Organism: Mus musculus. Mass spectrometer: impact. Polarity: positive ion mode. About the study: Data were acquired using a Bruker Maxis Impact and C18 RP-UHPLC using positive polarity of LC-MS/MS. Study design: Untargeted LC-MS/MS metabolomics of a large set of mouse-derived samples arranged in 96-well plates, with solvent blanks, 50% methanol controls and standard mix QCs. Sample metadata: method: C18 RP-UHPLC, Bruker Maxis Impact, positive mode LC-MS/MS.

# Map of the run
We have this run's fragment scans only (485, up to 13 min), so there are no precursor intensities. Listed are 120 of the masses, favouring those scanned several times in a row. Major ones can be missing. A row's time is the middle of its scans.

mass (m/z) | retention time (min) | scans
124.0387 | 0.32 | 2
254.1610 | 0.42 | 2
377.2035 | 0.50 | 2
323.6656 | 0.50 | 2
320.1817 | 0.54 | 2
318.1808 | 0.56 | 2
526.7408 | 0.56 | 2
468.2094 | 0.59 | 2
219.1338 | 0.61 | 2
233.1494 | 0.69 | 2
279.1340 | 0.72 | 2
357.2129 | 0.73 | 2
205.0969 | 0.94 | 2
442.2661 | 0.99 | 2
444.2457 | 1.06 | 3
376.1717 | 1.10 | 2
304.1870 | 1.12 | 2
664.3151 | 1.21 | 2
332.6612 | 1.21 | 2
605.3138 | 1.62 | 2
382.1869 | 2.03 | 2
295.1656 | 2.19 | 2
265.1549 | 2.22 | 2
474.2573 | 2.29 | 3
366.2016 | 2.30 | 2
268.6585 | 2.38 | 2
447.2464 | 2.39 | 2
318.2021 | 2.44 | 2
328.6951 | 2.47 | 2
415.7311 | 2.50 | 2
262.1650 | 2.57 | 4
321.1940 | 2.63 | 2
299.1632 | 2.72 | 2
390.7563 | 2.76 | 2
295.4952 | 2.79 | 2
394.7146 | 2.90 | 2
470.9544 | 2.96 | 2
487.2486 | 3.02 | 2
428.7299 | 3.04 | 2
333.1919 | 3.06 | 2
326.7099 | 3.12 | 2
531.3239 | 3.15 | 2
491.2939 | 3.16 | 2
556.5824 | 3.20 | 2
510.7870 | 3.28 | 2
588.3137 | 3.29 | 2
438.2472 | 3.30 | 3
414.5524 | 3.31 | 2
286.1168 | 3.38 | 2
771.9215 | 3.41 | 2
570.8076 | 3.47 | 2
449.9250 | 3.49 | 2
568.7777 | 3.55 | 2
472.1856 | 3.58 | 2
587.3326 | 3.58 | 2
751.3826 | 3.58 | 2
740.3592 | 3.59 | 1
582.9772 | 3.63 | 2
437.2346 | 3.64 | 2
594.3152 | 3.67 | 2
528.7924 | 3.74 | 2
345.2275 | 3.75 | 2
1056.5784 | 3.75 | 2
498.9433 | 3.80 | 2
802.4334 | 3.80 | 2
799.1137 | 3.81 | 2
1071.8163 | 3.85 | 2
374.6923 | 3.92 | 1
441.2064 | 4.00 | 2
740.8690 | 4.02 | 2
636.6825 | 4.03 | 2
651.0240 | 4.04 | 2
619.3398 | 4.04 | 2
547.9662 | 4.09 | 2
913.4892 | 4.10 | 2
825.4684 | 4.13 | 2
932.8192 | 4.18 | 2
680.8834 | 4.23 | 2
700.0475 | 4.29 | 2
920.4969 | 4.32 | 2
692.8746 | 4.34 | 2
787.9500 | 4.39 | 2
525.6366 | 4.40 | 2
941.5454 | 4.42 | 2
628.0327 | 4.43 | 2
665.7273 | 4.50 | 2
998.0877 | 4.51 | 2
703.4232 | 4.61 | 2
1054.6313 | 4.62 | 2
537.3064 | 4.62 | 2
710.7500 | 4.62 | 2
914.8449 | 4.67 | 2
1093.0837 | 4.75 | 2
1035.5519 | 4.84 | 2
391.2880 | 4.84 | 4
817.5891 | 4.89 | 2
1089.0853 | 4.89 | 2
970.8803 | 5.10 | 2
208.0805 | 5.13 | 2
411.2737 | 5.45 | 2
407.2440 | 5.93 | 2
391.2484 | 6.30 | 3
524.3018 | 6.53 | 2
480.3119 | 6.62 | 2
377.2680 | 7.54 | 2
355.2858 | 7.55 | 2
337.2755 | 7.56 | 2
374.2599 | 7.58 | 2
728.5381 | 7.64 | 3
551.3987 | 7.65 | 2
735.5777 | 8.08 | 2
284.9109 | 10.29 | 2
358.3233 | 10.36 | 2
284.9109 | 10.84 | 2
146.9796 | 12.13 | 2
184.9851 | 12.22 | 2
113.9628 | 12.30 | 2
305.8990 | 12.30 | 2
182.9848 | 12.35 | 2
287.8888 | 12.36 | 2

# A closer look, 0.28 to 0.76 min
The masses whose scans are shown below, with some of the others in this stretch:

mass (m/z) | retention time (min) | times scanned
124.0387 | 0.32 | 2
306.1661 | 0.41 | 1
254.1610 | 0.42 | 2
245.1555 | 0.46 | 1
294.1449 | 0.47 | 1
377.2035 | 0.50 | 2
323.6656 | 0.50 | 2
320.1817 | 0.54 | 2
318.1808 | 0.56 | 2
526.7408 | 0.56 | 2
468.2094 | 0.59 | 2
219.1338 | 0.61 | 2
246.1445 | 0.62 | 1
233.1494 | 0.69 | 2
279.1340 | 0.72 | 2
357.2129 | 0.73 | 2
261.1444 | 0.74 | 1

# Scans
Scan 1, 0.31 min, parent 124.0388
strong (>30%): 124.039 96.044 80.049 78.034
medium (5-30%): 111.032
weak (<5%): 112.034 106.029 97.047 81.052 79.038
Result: Likely nicotinic acid, O=C(O)c1cccnc1 (C6H5NO2, [M+H]+). This scan alone may not settle the call. Confidence 0.73.
Fragment ions: 124.039 = C6H6NO2+ (precursor); 106.029 = C6H4NO+ (H2O lost); 96.044 = C5H6NO+ (CO lost); 80.049 = C5H6N+ (CO2 lost); 78.034 = C5H4N+ (CH2O2 lost)
Ranked candidates for C6H5NO2 [M+H]+: nicotinic acid, O=C(O)c1cccnc1 (73%); none of these (27%)

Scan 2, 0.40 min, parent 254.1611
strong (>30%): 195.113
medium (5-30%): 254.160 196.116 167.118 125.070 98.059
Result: Tentatively Verpacamide A, NC(N)=NCCCC1NC(=O)C2CCCN2C1=O or a related isomer (C11H19N5O2, [M+H]+). Confidence 0.68. Class: Carboxylic acids and derivatives.
Fragment ions: 254.160 = C11H20N5O2+ (precursor); 195.113 = C10H15N2O2+ (CH5N3 lost); 167.118 = C9H15N2O+ (C2H5N3O lost); 125.070 = C6H9N2O+; 98.059 = C5H8NO+

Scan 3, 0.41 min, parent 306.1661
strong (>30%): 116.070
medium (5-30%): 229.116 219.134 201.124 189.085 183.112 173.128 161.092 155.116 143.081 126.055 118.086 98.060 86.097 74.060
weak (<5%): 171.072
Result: Tentatively Ser-Thr-Val, CC(C)C(NC(=O)C(NC(=O)C(N)CO)C(C)O)C(=O)O or a related isomer (C12H23N3O6, [M+H]+). Confidence 0.51.
Fragment ions: 229.116 = C10H17N2O4+ (C2H7NO2 lost); 219.134 = C9H19N2O4+ (C3H5NO2 lost); 201.124 = C9H17N2O3+; 189.085 = C7H13N2O4+; 183.112 = C9H15N2O2+; 173.128 = C8H17N2O2+; 161.092 = C6H13N2O3+; 155.116 = C8H15N2O+; 143.081 = C6H11N2O2+; 126.055 = C6H8NO2+; 118.086 = C5H12NO2+; 116.070 = C5H10NO2+; 98.060 = C5H8NO+; 86.097 = C5H12N+; 74.060 = C3H8NO+
Ranked candidates for C12H23N3O6 [M+H]+: Ser-Thr-Val, CC(C)C(NC(=O)C(NC(=O)C(N)CO)C(C)O)C(=O)O (41%); none of these (59%)

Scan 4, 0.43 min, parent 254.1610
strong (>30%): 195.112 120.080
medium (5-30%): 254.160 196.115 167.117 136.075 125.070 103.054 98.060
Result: Tentatively Verpacamide A, NC(N)=NCCCC1NC(=O)C2CCCN2C1=O or a related isomer (C11H19N5O2, [M+H]+). Confidence 0.70. Class: Carboxylic acids and derivatives.
Fragment ions: 254.160 = C11H20N5O2+ (precursor); 195.112 = C10H15N2O2+ (CH5N3 lost); 167.117 = C9H15N2O+ (C2H5N3O lost); 136.075 = C8H10NO+; 125.070 = C6H9N2O+; 120.080 = C8H10N+; 103.054 = C8H7+; 98.060 = C5H8NO+

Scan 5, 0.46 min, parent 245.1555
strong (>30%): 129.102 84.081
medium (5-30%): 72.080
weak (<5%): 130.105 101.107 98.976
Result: Low-mass fragments fit 72.080 C4H10N+. No confident formula. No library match.

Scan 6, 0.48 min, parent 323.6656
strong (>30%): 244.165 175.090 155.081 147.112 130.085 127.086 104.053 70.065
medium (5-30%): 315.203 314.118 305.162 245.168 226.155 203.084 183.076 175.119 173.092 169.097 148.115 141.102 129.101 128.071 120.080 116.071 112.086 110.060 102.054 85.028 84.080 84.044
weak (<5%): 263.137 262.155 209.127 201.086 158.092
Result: Low-mass fragments fit 116.071 C5H10NO2+, 102.054 C4H8NO2+, 84.080 C5H10N+, 70.065 C4H8N+. Commonly read as 84.080 (lysine or pipecolate immonium), 70.065 (proline immonium), though other structures fit. No confident formula. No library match.

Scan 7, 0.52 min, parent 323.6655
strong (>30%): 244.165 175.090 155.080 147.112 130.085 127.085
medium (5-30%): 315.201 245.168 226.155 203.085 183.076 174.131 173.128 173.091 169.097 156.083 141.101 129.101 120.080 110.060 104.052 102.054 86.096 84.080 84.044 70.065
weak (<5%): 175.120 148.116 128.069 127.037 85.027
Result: Low-mass fragments fit 102.054 C4H8NO2+, 86.096 C5H12N+, 84.080 C5H10N+, 70.065 C4H8N+. Commonly read as 84.080 (lysine or pipecolate immonium), 70.065 (proline immonium), though other structures fit. No confident formula. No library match.

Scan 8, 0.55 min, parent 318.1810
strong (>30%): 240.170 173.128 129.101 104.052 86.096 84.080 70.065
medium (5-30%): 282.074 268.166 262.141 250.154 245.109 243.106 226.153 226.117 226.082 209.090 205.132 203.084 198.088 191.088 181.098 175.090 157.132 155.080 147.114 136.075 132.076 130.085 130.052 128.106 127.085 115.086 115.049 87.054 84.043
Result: Low-mass fragments fit 115.086 C5H11N2O+, 87.054 C3H7N2O+, 86.096 C5H12N+, 84.080 C5H10N+, 70.065 C4H8N+. Commonly read as 86.096 (leucine or isoleucine immonium), 84.080 (lysine or pipecolate immonium), 70.065 (proline immonium), though other structures fit. No confident formula. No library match.

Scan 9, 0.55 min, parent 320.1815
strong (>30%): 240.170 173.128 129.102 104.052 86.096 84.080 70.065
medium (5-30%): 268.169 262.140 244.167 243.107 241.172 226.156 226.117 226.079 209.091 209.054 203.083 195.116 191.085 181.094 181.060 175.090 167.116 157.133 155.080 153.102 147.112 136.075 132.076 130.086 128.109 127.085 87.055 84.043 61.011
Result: Likely formula C13H25N3O6 ([M+H]+, ion C13H26N3O6+). This scan alone may not settle the call. Confidence 0.92.
Fragment ions: 262.140 = C10H20N3O5+ (C3H6O lost); 244.167 = C11H22N3O3+ (C2H4O3 lost); 240.170 = C12H22N3O2+ (CH4O4 lost); 226.156 = C11H20N3O2+ (C2H6O4 lost); 226.117 = C10H16N3O3+; 209.091 = C10H13N2O3+; 203.083 = C11H11N2O2+; 173.128 = C8H17N2O2+; 167.116 = C9H15N2O+; 157.133 = C8H17N2O+; 155.080 = C7H11N2O2+; 153.102 = C8H13N2O+; 147.112 = C6H15N2O2+; 136.075 = C8H10NO+; 132.076 = C4H10N3O2+; 130.086 = C6H12NO2+; 129.102 = C6H13N2O+; 128.109 = C7H14NO+; 127.085 = C6H11N2O+; 87.055 = C3H7N2O+; 86.096 = C5H12N+; 84.080 = C5H10N+; 84.043 = C4H6NO+; 70.065 = C4H8N+
Ranked candidates for C13H25N3O6 [M+H]+: Ser-Ile-Thr, CCC(C)C(NC(=O)C(N)CO)C(=O)NC(C(=O)O)C(C)O (24%); Ser-Leu-Thr, CC(C)CC(NC(=O)C(N)CO)C(=O)NC(C(=O)O)C(C)O (9%); none of these (67%)

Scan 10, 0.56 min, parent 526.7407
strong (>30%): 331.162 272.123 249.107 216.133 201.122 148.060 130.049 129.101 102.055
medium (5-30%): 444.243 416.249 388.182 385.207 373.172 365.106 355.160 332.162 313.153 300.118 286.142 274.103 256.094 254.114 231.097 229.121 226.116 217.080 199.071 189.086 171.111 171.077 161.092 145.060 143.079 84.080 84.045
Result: Low-mass fragments fit 102.055 C4H8NO2+, 84.080 C5H10N+. Commonly read as 84.080 (lysine or pipecolate immonium), though other structures fit. No confident formula. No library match.

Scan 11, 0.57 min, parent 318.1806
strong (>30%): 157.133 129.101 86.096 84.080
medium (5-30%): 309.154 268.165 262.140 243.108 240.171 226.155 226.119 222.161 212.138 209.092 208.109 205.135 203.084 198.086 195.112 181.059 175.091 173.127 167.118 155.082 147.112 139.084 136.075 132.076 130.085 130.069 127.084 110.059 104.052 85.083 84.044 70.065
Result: Low-mass fragments fit 86.096 C5H12N+, 84.080 C5H10N+, 70.065 C4H8N+. Commonly read as 86.096 (leucine or isoleucine immonium), 84.080 (lysine or pipecolate immonium), 70.065 (proline immonium), though other structures fit. No confident formula. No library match.

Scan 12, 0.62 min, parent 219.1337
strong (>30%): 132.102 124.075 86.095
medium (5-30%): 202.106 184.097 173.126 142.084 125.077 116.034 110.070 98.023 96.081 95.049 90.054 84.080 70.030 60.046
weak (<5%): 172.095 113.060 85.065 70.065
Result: Likely formula C9H18N2O4 ([M+H]+, ion C9H19N2O4+). Confidence 0.98. Class: Carboxylic acids and derivatives.
Fragment ions: 202.106 = C9H16NO4+ (NH3 lost); 184.097 = C9H14NO3+ (H2O + NH3 lost); 172.095 = C8H14NO3+ (CH5NO lost); 132.102 = C6H14NO2+ (C3H5NO2 lost); 124.075 = C7H10NO+; 116.034 = C4H6NO3+; 113.060 = C6H9O2+; 98.023 = C4H4NO2+; 96.081 = C6H10N+; 95.049 = C6H7O+; 90.054 = C3H8NO2+; 86.095 = C5H12N+; 85.065 = C5H9O+; 84.080 = C5H10N+; 70.065 = C4H8N+; 70.030 = C3H4NO+; 60.046 = C2H6NO+

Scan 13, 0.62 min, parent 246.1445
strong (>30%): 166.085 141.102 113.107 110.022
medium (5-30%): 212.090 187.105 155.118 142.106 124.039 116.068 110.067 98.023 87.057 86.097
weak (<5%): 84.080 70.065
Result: Tentatively Asn-Leu, CC(C)CC(NC(=O)C(N)CC(N)=O)C(=O)O or a related isomer (C10H19N3O4, [M+H]+). Confidence 0.65. Class: Carboxylic acids and derivatives.
Fragment ions: 166.085 = C9H12NO2+; 155.118 = C8H15N2O+ (C2H5NO3 lost); 141.102 = C7H13N2O+; 124.039 = C6H6NO2+; 113.107 = C6H13N2+; 110.022 = C5H4NO2+; 98.023 = C4H4NO2+; 87.057 = C3H7N2O+; 86.097 = C5H12N+; 84.080 = C5H10N+; 70.065 = C4H8N+

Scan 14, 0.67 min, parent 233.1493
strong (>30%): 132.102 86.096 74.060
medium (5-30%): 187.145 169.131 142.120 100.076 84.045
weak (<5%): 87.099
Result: [M+H]+ of C10H20N2O4. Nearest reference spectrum Threonylleucine, CC(C)CC(NC(=O)C(N)C(C)O)C(=O)O; the fit is partial, so an isomer is as likely. Alternative with the same formula: Thr-Ile (CCC(C)C(NC(=O)C(N)C(C)O)C(=O)O). Class: Carboxylic acids and derivatives.
Fragment ions: 187.145 = C9H19N2O2+ (CH2O2 lost); 132.102 = C6H14NO2+; 86.096 = C5H12N+; 84.045 = C4H6NO+; 74.060 = C3H8NO+

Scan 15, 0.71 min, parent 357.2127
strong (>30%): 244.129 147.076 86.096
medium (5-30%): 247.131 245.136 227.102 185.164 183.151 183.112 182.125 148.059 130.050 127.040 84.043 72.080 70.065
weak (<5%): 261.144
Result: Tentatively Ile-Pro-Gln, CCC(C)C(N)C(=O)N1CCCC1C(=O)NC(CCC(N)=O)C(=O)O or a related isomer (C16H28N4O5, [M+H]+). Confidence 0.52.
Fragment ions: 261.144 = C11H21N2O5+ (C5H8N2 lost); 245.136 = C12H21O5+; 244.129 = C10H18N3O4+; 227.102 = C10H15N2O4+; 185.164 = C10H21N2O+; 183.151 = C10H19N2O+; 183.112 = C9H15N2O2+; 148.059 = C5H10NO4+; 147.076 = C5H11N2O3+; 130.050 = C5H8NO3+; 127.040 = C6H7O3+; 86.096 = C5H12N+; 72.080 = C4H10N+; 70.065 = C4H8N+
Ranked candidates for C16H28N4O5 [M+H]+: Ile-Pro-Gln, CCC(C)C(N)C(=O)N1CCCC1C(=O)NC(CCC(N)=O)C(=O)O (38%); Leu-Pro-Gln, CC(C)CC(N)C(=O)N1CCCC1C(=O)NC(CCC(N)=O)C(=O)O (20%); none of these (42%)

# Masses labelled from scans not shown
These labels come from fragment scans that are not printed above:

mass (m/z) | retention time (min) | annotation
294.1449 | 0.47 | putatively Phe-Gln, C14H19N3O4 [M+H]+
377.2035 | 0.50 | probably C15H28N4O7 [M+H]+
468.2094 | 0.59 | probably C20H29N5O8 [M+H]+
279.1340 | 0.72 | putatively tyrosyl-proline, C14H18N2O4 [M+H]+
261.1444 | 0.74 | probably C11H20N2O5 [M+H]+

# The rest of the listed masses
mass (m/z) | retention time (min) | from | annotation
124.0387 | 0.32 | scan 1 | likely nicotinic acid, C6H5NO2 [M+H]+
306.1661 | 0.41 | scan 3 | tentatively Ser-Thr-Val or an isomer, C12H23N3O6 [M+H]+
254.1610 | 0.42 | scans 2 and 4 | tentatively Verpacamide A or an isomer, C11H19N5O2 [M+H]+
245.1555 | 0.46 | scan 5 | unknown
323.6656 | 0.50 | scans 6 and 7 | unknown
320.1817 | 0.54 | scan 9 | probably C13H25N3O6 [M+H]+
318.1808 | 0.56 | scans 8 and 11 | unknown
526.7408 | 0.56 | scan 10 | unknown
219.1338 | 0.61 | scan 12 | probably C9H18N2O4 [M+H]+
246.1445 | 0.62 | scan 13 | tentatively Asn-Leu or an isomer, C10H19N3O4 [M+H]+
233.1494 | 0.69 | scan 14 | tentatively Threonylleucine or an isomer, C10H20N2O4 [M+H]+
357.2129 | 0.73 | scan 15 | tentatively Ile-Pro-Gln or an isomer, C16H28N4O5 [M+H]+